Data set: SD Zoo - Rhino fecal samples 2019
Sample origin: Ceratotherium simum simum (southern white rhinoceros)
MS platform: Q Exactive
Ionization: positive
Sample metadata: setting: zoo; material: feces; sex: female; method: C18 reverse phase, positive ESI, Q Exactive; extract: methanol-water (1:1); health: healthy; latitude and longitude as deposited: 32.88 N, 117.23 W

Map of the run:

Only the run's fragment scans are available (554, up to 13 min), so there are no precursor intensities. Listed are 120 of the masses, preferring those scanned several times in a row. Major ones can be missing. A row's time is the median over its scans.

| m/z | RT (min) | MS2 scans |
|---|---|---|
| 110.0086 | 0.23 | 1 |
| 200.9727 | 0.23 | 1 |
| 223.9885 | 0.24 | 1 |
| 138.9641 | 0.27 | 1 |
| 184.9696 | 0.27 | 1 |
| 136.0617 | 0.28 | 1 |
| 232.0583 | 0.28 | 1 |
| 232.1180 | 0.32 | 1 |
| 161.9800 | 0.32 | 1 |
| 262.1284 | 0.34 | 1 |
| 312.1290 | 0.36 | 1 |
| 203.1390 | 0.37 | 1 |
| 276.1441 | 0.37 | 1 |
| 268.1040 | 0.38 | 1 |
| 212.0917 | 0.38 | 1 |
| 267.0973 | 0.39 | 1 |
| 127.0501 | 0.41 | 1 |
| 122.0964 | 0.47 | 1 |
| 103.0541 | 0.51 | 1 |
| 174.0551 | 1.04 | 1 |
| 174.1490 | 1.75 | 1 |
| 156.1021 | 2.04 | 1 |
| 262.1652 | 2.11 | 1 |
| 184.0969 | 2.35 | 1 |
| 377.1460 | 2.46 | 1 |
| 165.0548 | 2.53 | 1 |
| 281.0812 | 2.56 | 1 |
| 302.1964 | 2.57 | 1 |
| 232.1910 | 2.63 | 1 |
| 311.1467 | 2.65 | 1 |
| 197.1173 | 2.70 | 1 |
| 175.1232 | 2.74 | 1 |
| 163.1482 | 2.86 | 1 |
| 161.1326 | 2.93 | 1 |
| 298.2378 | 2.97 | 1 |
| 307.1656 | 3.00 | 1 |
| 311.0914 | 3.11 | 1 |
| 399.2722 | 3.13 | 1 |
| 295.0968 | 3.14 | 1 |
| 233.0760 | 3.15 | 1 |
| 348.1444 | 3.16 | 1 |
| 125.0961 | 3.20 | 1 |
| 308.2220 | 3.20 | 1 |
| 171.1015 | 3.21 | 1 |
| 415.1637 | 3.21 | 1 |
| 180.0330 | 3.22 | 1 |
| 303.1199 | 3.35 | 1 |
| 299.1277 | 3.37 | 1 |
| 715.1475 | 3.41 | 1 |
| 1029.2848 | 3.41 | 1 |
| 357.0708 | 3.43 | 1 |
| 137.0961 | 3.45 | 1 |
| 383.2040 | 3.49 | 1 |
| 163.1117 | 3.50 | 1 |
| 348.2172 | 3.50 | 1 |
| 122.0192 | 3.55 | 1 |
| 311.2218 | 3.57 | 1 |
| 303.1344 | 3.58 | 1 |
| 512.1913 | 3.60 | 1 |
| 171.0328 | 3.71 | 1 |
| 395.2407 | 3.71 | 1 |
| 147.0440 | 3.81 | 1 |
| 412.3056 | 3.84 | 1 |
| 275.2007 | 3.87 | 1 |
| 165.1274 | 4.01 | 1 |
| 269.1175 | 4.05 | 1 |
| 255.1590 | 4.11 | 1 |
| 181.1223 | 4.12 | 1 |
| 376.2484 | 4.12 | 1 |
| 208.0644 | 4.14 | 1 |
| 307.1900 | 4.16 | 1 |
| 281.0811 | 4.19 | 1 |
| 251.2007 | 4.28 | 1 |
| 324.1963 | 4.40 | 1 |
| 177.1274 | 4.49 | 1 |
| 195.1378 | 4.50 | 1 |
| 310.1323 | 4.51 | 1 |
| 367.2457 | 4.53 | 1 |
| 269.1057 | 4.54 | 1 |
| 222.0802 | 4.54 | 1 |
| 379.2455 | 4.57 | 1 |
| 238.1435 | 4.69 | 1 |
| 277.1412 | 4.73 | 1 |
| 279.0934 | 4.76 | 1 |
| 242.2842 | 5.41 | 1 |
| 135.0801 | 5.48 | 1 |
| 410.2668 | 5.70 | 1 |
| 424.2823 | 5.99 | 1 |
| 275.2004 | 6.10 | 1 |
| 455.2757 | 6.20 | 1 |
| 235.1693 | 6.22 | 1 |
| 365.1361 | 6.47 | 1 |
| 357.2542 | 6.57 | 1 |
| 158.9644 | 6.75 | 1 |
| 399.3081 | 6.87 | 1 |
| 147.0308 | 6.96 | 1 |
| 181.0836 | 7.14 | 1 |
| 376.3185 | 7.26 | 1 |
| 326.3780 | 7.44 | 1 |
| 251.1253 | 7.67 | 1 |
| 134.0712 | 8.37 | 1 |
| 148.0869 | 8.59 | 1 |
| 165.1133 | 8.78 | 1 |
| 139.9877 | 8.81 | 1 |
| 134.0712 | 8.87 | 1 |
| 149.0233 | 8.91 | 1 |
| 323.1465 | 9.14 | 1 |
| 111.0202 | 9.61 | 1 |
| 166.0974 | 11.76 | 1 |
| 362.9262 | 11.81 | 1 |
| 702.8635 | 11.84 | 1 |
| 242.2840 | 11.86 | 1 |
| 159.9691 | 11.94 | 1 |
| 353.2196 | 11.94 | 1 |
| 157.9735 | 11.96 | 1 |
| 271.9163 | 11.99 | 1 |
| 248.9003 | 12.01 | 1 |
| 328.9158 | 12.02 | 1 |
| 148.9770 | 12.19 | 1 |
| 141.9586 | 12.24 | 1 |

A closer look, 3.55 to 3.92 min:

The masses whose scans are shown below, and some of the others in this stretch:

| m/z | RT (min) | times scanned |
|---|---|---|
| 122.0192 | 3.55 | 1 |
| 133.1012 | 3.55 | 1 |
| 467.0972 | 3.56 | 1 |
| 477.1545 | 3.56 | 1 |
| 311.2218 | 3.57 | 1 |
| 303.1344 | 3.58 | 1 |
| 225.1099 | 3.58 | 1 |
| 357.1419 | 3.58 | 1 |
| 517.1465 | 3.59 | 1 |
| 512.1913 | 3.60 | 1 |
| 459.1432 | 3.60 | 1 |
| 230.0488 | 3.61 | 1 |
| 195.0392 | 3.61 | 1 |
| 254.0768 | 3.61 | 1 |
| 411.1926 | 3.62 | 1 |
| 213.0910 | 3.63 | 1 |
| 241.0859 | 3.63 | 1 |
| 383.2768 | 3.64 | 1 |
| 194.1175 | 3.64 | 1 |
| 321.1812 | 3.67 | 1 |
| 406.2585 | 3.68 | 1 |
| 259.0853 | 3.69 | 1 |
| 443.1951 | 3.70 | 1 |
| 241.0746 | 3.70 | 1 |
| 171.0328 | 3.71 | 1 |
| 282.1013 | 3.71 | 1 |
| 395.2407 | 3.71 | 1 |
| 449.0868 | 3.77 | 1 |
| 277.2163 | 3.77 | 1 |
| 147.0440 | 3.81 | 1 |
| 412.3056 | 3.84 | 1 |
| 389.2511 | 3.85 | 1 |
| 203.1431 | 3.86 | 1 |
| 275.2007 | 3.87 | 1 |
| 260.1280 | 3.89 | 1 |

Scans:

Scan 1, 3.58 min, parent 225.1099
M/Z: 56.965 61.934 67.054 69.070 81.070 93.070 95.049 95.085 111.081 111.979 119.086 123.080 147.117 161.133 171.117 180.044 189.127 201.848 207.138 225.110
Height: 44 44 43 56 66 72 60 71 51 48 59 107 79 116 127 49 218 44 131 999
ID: Tentative composition C10H18NaO4+.

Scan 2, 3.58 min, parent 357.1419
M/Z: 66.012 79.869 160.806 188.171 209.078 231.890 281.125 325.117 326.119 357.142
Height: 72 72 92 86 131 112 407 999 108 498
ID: Likely formula C17H22N2O5 ([M+Na]+, ion C17H22N2NaO5+).
Assigned peaks:
  209.078 C9H14NaO4+
  281.125 C14H19NO5+•
  325.117 C16H18N2NaO4+ loss of CH4O
  357.142 C17H22N2NaO5+ (precursor)

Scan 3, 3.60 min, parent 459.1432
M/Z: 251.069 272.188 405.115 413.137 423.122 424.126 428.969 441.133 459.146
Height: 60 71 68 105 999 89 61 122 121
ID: Tentative composition C27H23O7+. Another ion of the same compound would help confirm this.
Assigned peaks:
  413.137 C26H21O5+ loss of CH2O2
  423.122 C27H19O5+ loss of 2 H2O
  441.133 C27H21O6+ loss of H2O
  459.146 C27H23O7+ (precursor)

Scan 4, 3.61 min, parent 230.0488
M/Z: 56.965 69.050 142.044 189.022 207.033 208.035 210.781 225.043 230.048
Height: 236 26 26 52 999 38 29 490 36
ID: Likely siloxane background ion.

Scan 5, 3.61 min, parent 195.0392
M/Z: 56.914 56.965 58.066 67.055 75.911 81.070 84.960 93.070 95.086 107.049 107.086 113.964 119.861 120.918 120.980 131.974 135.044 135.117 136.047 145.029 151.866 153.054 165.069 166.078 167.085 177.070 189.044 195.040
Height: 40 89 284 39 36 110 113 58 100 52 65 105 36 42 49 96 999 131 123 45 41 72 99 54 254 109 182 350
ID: Unknown.

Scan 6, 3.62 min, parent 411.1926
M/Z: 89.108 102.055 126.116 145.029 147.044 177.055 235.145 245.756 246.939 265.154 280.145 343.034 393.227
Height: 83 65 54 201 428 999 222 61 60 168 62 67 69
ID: [M+H]+ of C23H26N2O5, probably COc1cc(C=CC(=O)NCCCCNC(=O)C=Cc2ccc(O)cc2)ccc1O. Class: Cinnamic acids and derivatives.
Candidates for C23H26N2O5 [M+H]+, with the chance of each:
  COc1cc(C=CC(=O)NCCCCNC(=O)C=Cc2ccc(O)cc2)ccc1O, p=71%
  Coumaroyl feruloylputrescine, COc1cc(C=CC(=O)N(CCCCN)C(=O)C=Cc2ccc(O)cc2)ccc1O, p=4%
  none of these, p=25%
Assigned peaks:
  89.108 C4H13N2+
  102.055 C4H8NO2+
  145.029 C9H5O2+
  147.044 C9H7O2+ coumaroyl acylium
  177.055 C10H9O3+ feruloyl acylium
  235.145 C13H19N2O2+
  265.154 C14H21N2O3+

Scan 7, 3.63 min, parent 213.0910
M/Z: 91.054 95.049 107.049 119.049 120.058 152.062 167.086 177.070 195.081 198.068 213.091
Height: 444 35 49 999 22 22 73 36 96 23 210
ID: The ion is C14H13O2+. Class: Stilbenes.
Assigned peaks:
  91.054 C7H7+
  107.049 C7H7O+
  119.049 C8H7O+ loss of C6H6O
  167.086 C13H11+ loss of CH2O2
  195.081 C14H11O+ loss of H2O
  213.091 C14H13O2+ (precursor)

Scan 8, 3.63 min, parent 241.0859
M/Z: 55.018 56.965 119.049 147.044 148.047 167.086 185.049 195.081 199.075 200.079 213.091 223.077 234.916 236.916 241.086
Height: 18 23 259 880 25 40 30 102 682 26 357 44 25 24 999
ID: Likely formula C15H12O3 ([M+H]+, ion C15H13O3+).
Candidates for C15H12O3 [M+H]+, with the chance of each:
  2,3-bis(4-hydroxyphenyl)prop-2-enal, O=CC(=Cc1ccc(O)cc1)c1ccc(O)cc1, p=6%
  3,3-bis(4-hydroxyphenyl)prop-2-enal, O=CC=C(c1ccc(O)cc1)c1ccc(O)cc1, p=3%
  3-(4-hydroxyphenyl)-1H-isochromen-7-ol, Oc1ccc(C2=Cc3ccc(O)cc3CO2)cc1, p=3%
  none of these, p=88%
Assigned peaks:
  119.049 C8H7O+
  147.044 C9H7O2+ loss of C6H6O
  167.086 C13H11+ loss of C2H2O3
  195.081 C14H11O+ loss of CH2O2
  199.075 C13H11O2+ loss of C2H2O
  213.091 C14H13O2+ loss of CO
  241.086 C15H13O3+ (precursor)

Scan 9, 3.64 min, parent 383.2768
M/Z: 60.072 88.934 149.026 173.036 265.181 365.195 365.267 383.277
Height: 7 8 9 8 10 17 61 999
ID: Tentative composition C20H40NaO5+. A better scan would help confirm this.
Assigned peaks:
  365.267 C20H38NaO4+ loss of H2O
  383.277 C20H40NaO5+ (precursor)

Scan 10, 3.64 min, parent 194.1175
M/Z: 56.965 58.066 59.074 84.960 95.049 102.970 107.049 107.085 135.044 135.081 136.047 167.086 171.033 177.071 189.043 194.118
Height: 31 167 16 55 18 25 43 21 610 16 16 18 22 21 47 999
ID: Tentatively (4-carboxyphenyl)methyl-trimethylazanium, C[N+](C)(C)Cc1ccc(C(=O)O)cc1 (C11H16NO2, [M]+).
Candidates for C11H16NO2 [M]+, with the chance of each:
  (4-carboxyphenyl)methyl-trimethylazanium, C[N+](C)(C)Cc1ccc(C(=O)O)cc1, p=55%
  (3-carboxyphenyl)methyl-trimethylazanium, C[N+](C)(C)Cc1cccc(C(=O)O)c1, p=6%
  none of these, p=39%
Assigned peaks:
  58.066 C3H8N+
  107.049 C7H7O+ loss of C4H9NO
  135.044 C8H7O2+ loss of C3H9N
  194.118 C11H16NO2+ (precursor)

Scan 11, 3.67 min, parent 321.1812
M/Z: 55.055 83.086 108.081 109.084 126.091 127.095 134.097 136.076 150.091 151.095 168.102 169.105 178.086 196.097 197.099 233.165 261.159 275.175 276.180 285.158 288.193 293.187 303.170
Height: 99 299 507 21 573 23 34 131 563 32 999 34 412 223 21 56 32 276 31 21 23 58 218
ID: Likely formula C17H24N2O4 ([M+H]+, ion C17H25N2O4+).
Assigned peaks:
  55.055 C4H7+
  83.086 C6H11+
  108.081 C7H10N+
  126.091 C7H12NO+
  136.076 C8H10NO+
  150.091 C9H12NO+
  168.102 C9H14NO2+
  178.086 C10H12NO2+
  196.097 C10H14NO3+
  233.165 C14H21N2O+ loss of C3H4O3
  275.175 C16H23N2O2+ loss of CH2O2
  293.187 C16H25N2O3+ loss of CO
  303.170 C17H23N2O3+ loss of H2O

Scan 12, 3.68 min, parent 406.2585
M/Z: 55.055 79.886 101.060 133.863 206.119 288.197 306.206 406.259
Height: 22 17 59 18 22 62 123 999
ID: Tentative composition C23H36NO5+. A better scan would help confirm this.
Assigned peaks:
  55.055 C4H7+
  101.060 C5H9O2+
  306.206 C18H28NO3+
  406.259 C23H36NO5+ (precursor)

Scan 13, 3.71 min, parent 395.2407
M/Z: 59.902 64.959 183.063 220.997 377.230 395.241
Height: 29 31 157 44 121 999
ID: The ion is C20H36NaO6+.
Assigned peaks:
  183.063 C7H12NaO4+
  377.230 C20H34NaO5+ loss of H2O
  395.241 C20H36NaO6+ (precursor)

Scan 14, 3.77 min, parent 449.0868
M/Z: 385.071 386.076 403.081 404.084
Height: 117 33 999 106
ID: Likely formula C24H16O9 ([M+H]+, ion C24H17O9+).
Candidates for C24H16O9 [M+H]+, with the chance of each:
  CC(C(=O)O)c1c(O)cc2c(c1C(=O)O)C1(OC(=O)c3ccccc31)c1ccc(O)cc1O2, p=4%
  11-O-Demethyl-6-deoxypradinone I, Cc1cc2c(c(O)c1C(=O)O)-c1c(cc3c(c1O)C(=O)c1cc(O)cc(O)c1C3=O)CC2O, p=4%
  CC(C(=O)O)c1ccc2c(c1C(=O)O)C(=O)OC21c2ccc(O)cc2Oc2cc(O)ccc21, p=4%
  none of these, p=88%
Assigned peaks:
  385.071 C23H13O6+ loss of CH2O2 + H2O
  403.081 C23H15O7+ loss of CH2O2

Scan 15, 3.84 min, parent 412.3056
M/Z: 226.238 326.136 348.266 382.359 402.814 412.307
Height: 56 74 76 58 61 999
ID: Tentative composition C23H42NO5+.

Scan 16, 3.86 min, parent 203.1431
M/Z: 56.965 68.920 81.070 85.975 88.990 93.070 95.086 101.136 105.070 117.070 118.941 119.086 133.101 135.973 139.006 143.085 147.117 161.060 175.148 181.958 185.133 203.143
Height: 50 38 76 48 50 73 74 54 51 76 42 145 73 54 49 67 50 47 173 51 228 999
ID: The ion is C14H19O+.
Assigned peaks:
  81.070 C6H9+
  93.070 C7H9+
  95.086 C7H11+
  105.070 C8H9+ loss of C6H10O
  117.070 C9H9+ loss of C5H10O
  119.086 C9H11+ loss of C5H8O
  133.101 C10H13+ loss of C4H6O
  143.085 C11H11+ loss of C3H8O
  147.117 C11H15+ loss of C3H4O
  175.148 C13H19+ loss of CO
  185.133 C14H17+ loss of H2O
  203.143 C14H19O+ (precursor)

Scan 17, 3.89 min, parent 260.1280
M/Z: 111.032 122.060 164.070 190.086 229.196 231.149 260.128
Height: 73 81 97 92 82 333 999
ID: Tentative composition C15H18NO3+.

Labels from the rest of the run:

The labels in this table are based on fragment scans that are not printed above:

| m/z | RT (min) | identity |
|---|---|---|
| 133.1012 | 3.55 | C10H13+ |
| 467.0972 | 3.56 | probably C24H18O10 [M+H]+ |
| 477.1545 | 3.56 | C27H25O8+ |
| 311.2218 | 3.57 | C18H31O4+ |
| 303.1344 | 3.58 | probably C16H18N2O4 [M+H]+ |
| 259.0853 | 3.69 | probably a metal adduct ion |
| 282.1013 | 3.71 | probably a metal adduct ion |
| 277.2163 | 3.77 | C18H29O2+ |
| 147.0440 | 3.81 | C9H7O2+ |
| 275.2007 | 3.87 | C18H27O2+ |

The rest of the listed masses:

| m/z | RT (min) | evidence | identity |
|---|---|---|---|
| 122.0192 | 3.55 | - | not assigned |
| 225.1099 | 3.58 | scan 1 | tentatively C10H18NaO4+ |
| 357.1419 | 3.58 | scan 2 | probably C17H22N2O5 [M+Na]+ |
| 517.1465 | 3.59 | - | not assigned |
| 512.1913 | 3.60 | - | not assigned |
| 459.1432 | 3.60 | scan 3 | tentatively C27H23O7+ |
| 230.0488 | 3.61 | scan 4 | probably a siloxane background ion |
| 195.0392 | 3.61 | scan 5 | not assigned |
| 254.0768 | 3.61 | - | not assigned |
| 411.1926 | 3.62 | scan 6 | likely COc1cc(C=CC(=O)NCCCCNC(=O)C=Cc2ccc(O)cc2)ccc1O, C23H26N2O5 [M+H]+ |
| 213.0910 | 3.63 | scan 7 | C14H13O2+ |
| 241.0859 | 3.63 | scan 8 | probably C15H12O3 [M+H]+ |
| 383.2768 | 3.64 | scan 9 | tentatively C20H40NaO5+ |
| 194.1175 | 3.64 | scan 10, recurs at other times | tentatively (4-carboxyphenyl)methyl-trimethylazanium, C11H16NO2 [M]+, usually a lab contaminant (perhaps background, or a peak's tail) |
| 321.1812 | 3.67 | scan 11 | probably C17H24N2O4 [M+H]+ |
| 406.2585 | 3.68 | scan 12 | tentatively C23H36NO5+ |
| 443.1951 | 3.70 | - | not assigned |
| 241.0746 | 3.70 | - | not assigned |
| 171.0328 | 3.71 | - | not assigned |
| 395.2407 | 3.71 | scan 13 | C20H36NaO6+ |
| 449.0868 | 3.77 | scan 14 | probably C24H16O9 [M+H]+ |
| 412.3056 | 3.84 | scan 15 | tentatively C23H42NO5+ |
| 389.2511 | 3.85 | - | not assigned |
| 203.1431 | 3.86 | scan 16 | C14H19O+ |
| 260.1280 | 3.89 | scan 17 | tentatively C15H18NO3+ |